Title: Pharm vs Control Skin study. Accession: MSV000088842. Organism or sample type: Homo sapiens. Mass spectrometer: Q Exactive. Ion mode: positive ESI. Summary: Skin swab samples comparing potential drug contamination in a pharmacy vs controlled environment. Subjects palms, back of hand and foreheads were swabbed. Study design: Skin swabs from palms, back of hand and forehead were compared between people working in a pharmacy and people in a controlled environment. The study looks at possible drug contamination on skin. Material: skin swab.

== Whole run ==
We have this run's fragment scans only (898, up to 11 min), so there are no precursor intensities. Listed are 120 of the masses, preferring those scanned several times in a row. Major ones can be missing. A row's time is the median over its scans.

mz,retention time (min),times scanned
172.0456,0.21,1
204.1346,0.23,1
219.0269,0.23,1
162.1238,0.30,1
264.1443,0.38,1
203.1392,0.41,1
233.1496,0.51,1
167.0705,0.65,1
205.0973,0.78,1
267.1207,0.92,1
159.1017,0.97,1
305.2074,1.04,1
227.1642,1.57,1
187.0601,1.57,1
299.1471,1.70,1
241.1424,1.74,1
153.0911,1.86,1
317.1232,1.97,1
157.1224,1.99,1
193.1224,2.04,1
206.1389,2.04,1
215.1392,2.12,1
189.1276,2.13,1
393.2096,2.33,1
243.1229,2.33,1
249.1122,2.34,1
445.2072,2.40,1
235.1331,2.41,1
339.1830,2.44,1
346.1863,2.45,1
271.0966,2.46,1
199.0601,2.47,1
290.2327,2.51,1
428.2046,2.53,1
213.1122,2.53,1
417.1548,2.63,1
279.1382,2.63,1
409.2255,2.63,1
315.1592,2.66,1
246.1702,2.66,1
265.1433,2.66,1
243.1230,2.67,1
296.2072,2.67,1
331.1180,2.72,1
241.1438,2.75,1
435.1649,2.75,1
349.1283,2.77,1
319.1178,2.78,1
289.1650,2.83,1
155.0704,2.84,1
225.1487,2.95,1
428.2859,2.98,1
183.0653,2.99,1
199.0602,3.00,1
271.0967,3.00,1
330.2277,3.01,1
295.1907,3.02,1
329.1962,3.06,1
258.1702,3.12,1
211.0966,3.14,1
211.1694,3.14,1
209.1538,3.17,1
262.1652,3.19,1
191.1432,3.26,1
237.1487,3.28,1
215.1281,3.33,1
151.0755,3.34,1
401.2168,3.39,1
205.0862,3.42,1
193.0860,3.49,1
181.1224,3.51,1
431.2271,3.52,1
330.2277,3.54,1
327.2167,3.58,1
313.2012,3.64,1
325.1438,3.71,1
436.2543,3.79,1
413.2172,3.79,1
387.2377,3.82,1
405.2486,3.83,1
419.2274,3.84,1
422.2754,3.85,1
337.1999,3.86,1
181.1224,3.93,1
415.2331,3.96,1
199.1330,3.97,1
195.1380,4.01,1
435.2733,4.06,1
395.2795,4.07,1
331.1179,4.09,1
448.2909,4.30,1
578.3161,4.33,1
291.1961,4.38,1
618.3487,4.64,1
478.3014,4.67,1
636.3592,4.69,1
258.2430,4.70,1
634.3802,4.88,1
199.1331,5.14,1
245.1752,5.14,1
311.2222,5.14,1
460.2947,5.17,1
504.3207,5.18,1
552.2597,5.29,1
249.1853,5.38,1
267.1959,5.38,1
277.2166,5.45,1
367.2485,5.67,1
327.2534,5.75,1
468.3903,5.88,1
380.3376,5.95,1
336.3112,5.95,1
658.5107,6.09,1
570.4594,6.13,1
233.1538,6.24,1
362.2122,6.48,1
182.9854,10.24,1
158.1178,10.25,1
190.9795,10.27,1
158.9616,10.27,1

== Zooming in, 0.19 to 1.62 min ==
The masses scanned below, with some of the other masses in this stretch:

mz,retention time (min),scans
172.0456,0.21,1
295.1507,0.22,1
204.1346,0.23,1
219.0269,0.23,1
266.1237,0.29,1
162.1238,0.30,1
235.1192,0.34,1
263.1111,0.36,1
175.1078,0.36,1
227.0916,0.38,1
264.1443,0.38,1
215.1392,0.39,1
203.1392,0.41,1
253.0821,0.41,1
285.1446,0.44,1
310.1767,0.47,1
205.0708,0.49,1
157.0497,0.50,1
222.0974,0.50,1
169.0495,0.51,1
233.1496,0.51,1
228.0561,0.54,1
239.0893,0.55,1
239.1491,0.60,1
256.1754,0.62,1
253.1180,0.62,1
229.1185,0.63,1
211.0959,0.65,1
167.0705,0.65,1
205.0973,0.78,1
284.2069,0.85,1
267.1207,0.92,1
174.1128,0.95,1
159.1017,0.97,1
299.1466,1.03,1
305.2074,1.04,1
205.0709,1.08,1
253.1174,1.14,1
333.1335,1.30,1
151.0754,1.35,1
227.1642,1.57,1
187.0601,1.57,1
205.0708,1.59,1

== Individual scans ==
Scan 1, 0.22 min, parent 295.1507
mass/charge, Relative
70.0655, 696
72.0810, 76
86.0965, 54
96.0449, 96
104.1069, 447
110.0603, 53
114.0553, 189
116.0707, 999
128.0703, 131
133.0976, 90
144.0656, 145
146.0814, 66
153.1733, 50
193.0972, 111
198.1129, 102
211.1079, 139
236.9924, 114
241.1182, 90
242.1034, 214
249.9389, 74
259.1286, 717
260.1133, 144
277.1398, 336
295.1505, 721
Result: Ion C11H23N2O7+, likely [M+H]+ of C11H22N2O7; structure open. Likely class: Carboxylic acids and derivatives.
Peaks: 70.0655 C4H8N+; 72.0810 C4H10N+; 86.0965 C5H12N+; 96.0449 C5H6NO+; 104.1069 C5H14NO+; 110.0603 C6H8NO+; 114.0553 C5H8NO2+; 116.0707 C5H10NO2+; 128.0703 C6H10NO2+; 133.0976 C5H13N2O2+; 144.0656 C6H10NO3+; 146.0814 C6H12NO3+; 193.0972 C10H13N2O2+; 198.1129 C10H16NO3+; 211.1079 C10H15N2O3+; 241.1182 C11H17N2O4+ (3 H2O lost); 242.1034 C11H16NO5+ (2 H2O + NH3 lost); 259.1286 C11H19N2O5+ (2 H2O lost); 260.1133 C11H18NO6+ (H2O + NH3 lost); 277.1398 C11H21N2O6+ (H2O lost); 295.1505 C11H23N2O7+ (precursor)
Candidates for C11H22N2O7 [M+H]+, with the chance of each: NCCCC(NCC(=O)C(O)C(O)C(O)CO)C(=O)O: 0.15; NC(CCCNCC(=O)C(O)C(O)C(O)CO)C(=O)O (in silico): 0.12; NC(CCCNCC1(O)OCC(O)C(O)C1O)C(=O)O: 0.04; none of these: 0.69

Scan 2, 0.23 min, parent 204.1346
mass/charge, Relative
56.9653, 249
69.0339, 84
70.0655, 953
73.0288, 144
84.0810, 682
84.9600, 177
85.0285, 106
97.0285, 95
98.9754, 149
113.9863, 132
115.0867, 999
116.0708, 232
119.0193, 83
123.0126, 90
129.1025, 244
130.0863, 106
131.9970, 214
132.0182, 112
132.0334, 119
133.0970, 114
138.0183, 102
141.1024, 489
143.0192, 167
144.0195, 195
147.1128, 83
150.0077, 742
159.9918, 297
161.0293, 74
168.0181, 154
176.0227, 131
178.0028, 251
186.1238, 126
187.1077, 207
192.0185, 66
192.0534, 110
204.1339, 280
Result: Ion C8H18N3O3+, likely [M+H]+ of C8H17N3O3; structure open.
Peaks: 69.0339 C4H5O+; 70.0655 C4H8N+; 73.0288 C3H5O2+; 84.0810 C5H10N+; 85.0285 C4H5O2+; 97.0285 C5H5O2+; 115.0867 C5H11N2O+ (C3H7NO2 lost); 116.0708 C5H10NO2+ (C3H8N2O lost); 129.1025 C6H13N2O+ (C2H5NO2 lost); 130.0863 C6H12NO2+ (C2H6N2O lost); 133.0970 C5H13N2O2+ (C3H5NO lost); 141.1024 C7H13N2O+ (CH5NO2 lost); 147.1128 C6H15N2O2+ (C2H3NO lost); 186.1238 C8H16N3O2+ (H2O lost); 187.1077 C8H15N2O3+ (NH3 lost); 204.1339 C8H18N3O3+ (precursor)

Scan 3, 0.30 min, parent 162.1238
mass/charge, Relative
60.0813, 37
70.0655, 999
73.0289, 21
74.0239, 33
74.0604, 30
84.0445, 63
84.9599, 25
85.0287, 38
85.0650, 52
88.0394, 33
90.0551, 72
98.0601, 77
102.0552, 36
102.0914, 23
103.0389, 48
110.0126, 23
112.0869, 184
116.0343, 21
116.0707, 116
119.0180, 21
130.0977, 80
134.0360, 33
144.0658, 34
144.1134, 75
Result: Ion C6H16N3O2+, likely [M+H]+ of C6H15N3O2; structure open.
Peaks: 70.0655 C4H8N+ (C2H8N2O2 lost); 84.0445 C4H6NO+; 85.0650 C5H9O+ (CH7N3O lost); 90.0551 C3H8NO2+ (C3H8N2 lost); 98.0601 C5H8NO+; 112.0869 C5H10N3+; 116.0707 C5H10NO2+ (CH6N2 lost); 130.0977 C5H12N3O+ (CH4O lost); 144.1134 C6H14N3O+ (H2O lost)

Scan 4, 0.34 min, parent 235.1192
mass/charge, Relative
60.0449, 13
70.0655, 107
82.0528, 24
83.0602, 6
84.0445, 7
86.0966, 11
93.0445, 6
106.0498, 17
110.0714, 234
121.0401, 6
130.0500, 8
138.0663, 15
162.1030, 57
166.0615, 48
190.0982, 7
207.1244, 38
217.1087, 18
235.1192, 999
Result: [M+H]+, C11H14N4O2, O=C1NC(Cc2cnc[nH]2)C(=O)N2CCCC12, Cyclo(his-pro) [level 2]. Class: Organic acids and derivatives / Carboxylic acids and derivatives.
Peaks: 70.0655 C4H8N+; 110.0714 C5H8N3+; 138.0663 C6H8N3O+ (C5H7NO lost); 162.1030 C9H12N3+ (C2H3NO2 lost); 166.0615 C7H8N3O2+ (C4H7N lost); 190.0982 C10H12N3O+ (CH3NO lost); 207.1244 C10H15N4O+ (CO lost); 217.1087 C11H13N4O+ (H2O lost); 235.1192 C11H15N4O2+ (precursor)

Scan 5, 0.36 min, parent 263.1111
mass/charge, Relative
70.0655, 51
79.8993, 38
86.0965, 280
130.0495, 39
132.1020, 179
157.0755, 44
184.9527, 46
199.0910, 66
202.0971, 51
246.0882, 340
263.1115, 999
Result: Small ions: 132.1020 C6H14NO2+, 86.0965 C5H12N+, 70.0655 C4H8N+. No formula scored well. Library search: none.

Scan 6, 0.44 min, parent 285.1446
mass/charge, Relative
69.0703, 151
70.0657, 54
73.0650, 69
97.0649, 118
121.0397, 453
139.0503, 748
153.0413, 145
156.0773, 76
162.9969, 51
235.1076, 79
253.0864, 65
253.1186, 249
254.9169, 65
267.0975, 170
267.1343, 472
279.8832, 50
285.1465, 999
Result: The ion is C13H21N2O5+.
Peaks: 69.0703 C5H9+; 70.0657 C4H8N+; 73.0650 C4H9O+; 97.0649 C6H9O+; 121.0397 C6H5N2O+; 139.0503 C6H7N2O2+; 153.0413 C7H7NO3+•; 235.1076 C12H15N2O3+; 253.1186 C12H17N2O4+ (CH4O lost); 267.1343 C13H19N2O4+ (H2O lost); 285.1465 C13H21N2O5+ (precursor)

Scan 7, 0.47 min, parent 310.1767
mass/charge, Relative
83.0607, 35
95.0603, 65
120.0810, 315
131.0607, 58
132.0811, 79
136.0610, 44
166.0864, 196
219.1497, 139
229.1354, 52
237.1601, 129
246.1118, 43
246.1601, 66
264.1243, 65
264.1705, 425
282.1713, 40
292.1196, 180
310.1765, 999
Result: Ion C15H24N3O4+, likely [M+H]+ of C15H23N3O4; structure open. Likely class: Carboxylic acids and derivatives.
Peaks: 83.0607 C4H7N2+; 95.0603 C5H7N2+; 120.0810 C8H10N+; 131.0607 C8H7N2+; 132.0811 C9H10N+; 136.0610 C4H10NO4+; 166.0864 C9H12NO2+; 219.1497 C13H19N2O+ (C2H5NO3 lost); 237.1601 C13H21N2O2+ (C2H3NO2 lost); 246.1118 C14H16NO3+; 246.1601 C14H20N3O+ (CH2O2 + H2O lost); 264.1243 C14H18NO4+ (CH6N2 lost); 264.1705 C14H22N3O2+ (CH2O2 lost); 310.1765 C15H24N3O4+ (precursor)

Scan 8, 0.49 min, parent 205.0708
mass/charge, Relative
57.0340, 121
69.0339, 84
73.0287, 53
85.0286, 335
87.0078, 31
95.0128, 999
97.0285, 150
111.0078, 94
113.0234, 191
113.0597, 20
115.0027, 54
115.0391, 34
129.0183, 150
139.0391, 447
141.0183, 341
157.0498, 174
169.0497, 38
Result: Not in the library, but it fragments like ascorbic acid (OCC(O)c1oc(O)c(O)c1O) offset by +28.0313 = +C2H4. Likely C8H12O6, observed as [M+H]+. Treat the relationship as a lead only.
Peaks: 57.0340 C3H5O+; 69.0339 C4H5O+; 73.0287 C3H5O2+; 85.0286 C4H5O2+; 95.0128 C5H3O2+; 97.0285 C5H5O2+; 111.0078 C5H3O3+; 113.0234 C5H5O3+ (C3H8O3 lost); 113.0597 C6H9O2+ (C2H4O4 lost); 129.0183 C5H5O4+ (C3H8O2 lost); 139.0391 C7H7O3+; 141.0183 C6H5O4+; 157.0498 C7H9O4+ (CH4O2 lost); 169.0497 C8H9O4+ (2 H2O lost)

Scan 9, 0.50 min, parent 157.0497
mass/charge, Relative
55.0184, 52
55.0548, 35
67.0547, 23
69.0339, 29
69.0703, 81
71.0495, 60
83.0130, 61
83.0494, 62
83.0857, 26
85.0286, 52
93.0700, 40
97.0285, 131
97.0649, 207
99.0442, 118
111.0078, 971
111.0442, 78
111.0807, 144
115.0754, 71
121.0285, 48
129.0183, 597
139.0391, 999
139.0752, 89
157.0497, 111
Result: The ion is C7H9O4+.
Peaks: 55.0184 C3H3O+; 69.0703 C5H9+ (C2O4 lost); 71.0495 C4H7O+ (C3H2O3 lost); 83.0130 C4H3O2+ (C3H6O2 lost); 83.0494 C5H7O+ (C2H2O3 lost); 85.0286 C4H5O2+ (C3H4O2 lost); 97.0285 C5H5O2+ (C2H4O2 lost); 99.0442 C5H7O2+ (C2H2O2 lost); 111.0078 C5H3O3+ (C2H6O lost); 111.0442 C6H7O2+ (CH2O2 lost); 121.0285 C7H5O2+ (2 H2O lost); 129.0183 C5H5O4+ (C2H4 lost); 139.0391 C7H7O3+ (H2O lost); 157.0497 C7H9O4+ (precursor)

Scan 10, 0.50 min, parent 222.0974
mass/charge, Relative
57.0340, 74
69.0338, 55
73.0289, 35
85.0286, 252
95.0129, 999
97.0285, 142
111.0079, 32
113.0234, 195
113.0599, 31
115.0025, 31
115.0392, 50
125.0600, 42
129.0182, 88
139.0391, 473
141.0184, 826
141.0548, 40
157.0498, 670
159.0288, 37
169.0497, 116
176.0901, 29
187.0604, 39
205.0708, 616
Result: Ion C8H16NO6+, likely [M+NH4]+ of C8H12O6; structure open.
Peaks: 57.0340 C3H5O+; 69.0338 C4H5O+; 85.0286 C4H5O2+; 95.0129 C5H3O2+; 97.0285 C5H5O2+; 113.0234 C5H5O3+; 115.0392 C5H7O3+; 125.0600 C7H9O2+; 129.0182 C5H5O4+; 139.0391 C7H7O3+; 141.0184 C6H5O4+; 157.0498 C7H9O4+; 169.0497 C8H9O4+ (2 H2O + NH3 lost); 205.0708 C8H13O6+ (NH3 lost)

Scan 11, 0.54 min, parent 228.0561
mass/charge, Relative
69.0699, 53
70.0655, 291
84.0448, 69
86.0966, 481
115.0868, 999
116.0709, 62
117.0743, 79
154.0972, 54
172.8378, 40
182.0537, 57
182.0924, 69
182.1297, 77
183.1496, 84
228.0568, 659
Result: No formula scored well. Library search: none.

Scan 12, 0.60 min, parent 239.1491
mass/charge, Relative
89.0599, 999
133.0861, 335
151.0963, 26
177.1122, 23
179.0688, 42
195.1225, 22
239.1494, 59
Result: The ion is C10H23O6+. Likely class: Organooxygen compounds.
Peaks: 89.0599 C4H9O2+; 133.0861 C6H13O3+; 239.1494 C10H23O6+ (precursor)

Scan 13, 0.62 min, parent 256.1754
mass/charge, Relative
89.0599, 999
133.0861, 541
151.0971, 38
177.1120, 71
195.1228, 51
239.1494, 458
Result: C10H22O6, seen as [M+NH4]+; assigned to pentaethylene glycol, OCCOCCOCCOCCOCCO. Likely class: Organooxygen compounds.
Peaks: 89.0599 C4H9O2+ (piece *CCOCCO); 133.0861 C6H13O3+ (piece *CCOCCOCCO); 177.1120 C8H17O4+ (piece *CCOCCOCCOCCO); 195.1228 C8H19O5+ (piece *OCCOCCOCCOCCO); 239.1494 C10H23O6+ (NH3 lost)
Candidates for C10H22O6 [M+NH4]+, with the chance of each: pentaethylene glycol, OCCOCCOCCOCCOCCO: 0.91; none of these: 0.09

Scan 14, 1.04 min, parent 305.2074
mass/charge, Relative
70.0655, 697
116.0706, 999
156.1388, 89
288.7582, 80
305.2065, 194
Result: Ion C14H29N2O5+, likely [M+H]+ of C14H28N2O5; structure open. Likely class: Carboxylic acids and derivatives.
Peaks: 70.0655 C4H8N+; 116.0706 C5H10NO2+; 156.1388 C9H18NO+; 305.2065 C14H29N2O5+ (precursor)
Candidates for C14H28N2O5 [M+H]+, with the chance of each: CC(O)CCCCC(O)CC(=O)NC(CCCN)C(=O)O (in silico): 0.08; NCCCC(NC(=O)CC(O)CCCCCCO)C(=O)O (in silico): 0.08; CCCCCC(O)C(O)CC(=O)NC(CCCN)C(=O)O (in silico): 0.03; none of these: 0.81

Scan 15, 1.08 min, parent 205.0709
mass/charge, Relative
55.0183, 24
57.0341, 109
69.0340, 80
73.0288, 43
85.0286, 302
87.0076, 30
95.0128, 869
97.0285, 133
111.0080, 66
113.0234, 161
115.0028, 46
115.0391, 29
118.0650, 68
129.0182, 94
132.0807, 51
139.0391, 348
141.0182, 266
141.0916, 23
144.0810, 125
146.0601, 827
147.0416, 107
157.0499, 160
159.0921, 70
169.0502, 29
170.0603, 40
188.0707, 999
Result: The ion is C8H13O6+.
Peaks: 57.0341 C3H5O+; 69.0340 C4H5O+; 73.0288 C3H5O2+; 85.0286 C4H5O2+; 95.0128 C5H3O2+; 97.0285 C5H5O2+; 111.0080 C5H3O3+; 113.0234 C5H5O3+ (C3H8O3 lost); 115.0028 C4H3O4+ (C4H10O2 lost); 129.0182 C5H5O4+ (C3H8O2 lost); 139.0391 C7H7O3+; 141.0182 C6H5O4+; 157.0499 C7H9O4+ (CH4O2 lost)

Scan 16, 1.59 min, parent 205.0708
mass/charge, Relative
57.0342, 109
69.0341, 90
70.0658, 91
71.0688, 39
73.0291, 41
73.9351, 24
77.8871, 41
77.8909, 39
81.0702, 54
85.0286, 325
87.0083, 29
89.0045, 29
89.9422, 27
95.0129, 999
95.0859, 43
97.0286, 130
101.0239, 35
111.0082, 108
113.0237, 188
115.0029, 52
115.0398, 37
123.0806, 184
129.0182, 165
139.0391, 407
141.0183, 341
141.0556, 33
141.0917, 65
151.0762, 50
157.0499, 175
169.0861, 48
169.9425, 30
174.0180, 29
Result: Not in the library, but it fragments like ascorbic acid (OCC(O)c1oc(O)c(O)c1O) offset by +28.0313 = +C2H4. Formula C8H12O6, [M+H]+. The formula is firmer than the structure.
Peaks: 57.0342 C3H5O+; 69.0341 C4H5O+; 73.0291 C3H5O2+; 85.0286 C4H5O2+; 95.0129 C5H3O2+; 97.0286 C5H5O2+; 111.0082 C5H3O3+; 113.0237 C5H5O3+ (C3H8O3 lost); 129.0182 C5H5O4+ (C3H8O2 lost); 139.0391 C7H7O3+; 141.0183 C6H5O4+; 141.0556 C7H9O3+ (CH2O2 + H2O lost); 157.0499 C7H9O4+ (CH4O2 lost)

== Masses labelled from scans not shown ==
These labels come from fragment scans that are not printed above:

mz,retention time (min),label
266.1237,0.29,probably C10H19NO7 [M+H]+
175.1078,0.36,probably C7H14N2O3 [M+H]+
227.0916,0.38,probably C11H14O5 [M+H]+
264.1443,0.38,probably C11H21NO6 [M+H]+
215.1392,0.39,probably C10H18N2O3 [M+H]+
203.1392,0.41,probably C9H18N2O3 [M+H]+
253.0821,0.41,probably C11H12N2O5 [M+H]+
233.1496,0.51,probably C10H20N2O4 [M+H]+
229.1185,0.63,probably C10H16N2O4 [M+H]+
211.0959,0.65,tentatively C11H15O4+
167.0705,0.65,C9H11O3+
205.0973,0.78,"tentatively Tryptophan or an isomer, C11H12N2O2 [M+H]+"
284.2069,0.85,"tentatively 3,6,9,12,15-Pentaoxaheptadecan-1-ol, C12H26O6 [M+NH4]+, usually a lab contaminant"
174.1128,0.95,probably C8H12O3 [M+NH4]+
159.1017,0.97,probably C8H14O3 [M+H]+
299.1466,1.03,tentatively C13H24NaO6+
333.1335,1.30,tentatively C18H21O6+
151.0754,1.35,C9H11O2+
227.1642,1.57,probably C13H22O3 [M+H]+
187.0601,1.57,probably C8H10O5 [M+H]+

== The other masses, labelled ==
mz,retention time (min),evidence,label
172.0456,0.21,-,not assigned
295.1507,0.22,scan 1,probably C11H22N2O7 [M+H]+
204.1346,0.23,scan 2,probably C8H17N3O3 [M+H]+
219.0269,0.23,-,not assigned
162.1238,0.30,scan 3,probably C6H15N3O2 [M+H]+
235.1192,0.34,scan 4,"putatively Cyclo(his-pro), C11H14N4O2 [M+H]+"
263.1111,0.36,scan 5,not assigned
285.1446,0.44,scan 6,C13H21N2O5+
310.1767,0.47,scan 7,probably C15H23N3O4 [M+H]+
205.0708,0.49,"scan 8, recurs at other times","probably C8H12O6 [M+H]+ (perhaps background, or a peak's tail)"
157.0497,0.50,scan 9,C7H9O4+
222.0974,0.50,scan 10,probably C8H12O6 [M+NH4]+
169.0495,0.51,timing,probably [M+H-2H2O]+ of the molecule that gives 222.0974 (C8H12O6)
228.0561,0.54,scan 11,not assigned
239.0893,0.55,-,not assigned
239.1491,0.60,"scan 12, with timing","probably [M+H]+ of the molecule that gives 256.1754 (pentaethylene glycol), usually a lab contaminant"
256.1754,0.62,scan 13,"pentaethylene glycol, C10H22O6 [M+NH4]+, usually a lab contaminant"
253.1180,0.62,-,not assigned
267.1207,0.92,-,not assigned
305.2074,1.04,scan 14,probably C14H28N2O5 [M+H]+
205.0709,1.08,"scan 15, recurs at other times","C8H13O6+ (perhaps background, or a peak's tail)"
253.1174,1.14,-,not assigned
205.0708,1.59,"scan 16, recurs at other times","probably C8H12O6 [M+H]+ (perhaps background, or a peak's tail)"

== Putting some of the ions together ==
- At 0.50 min, 2 masses probably come from one molecule, C8H12O6: 222.0974 [M+NH4]+ and 169.0495 [M+H-2H2O]+.
- At 0.62 min, 2 masses probably come from one molecule, pentaethylene glycol (C10H22O6), usually a lab contaminant: 256.1754 [M+NH4]+ and 239.1491 [M+H]+.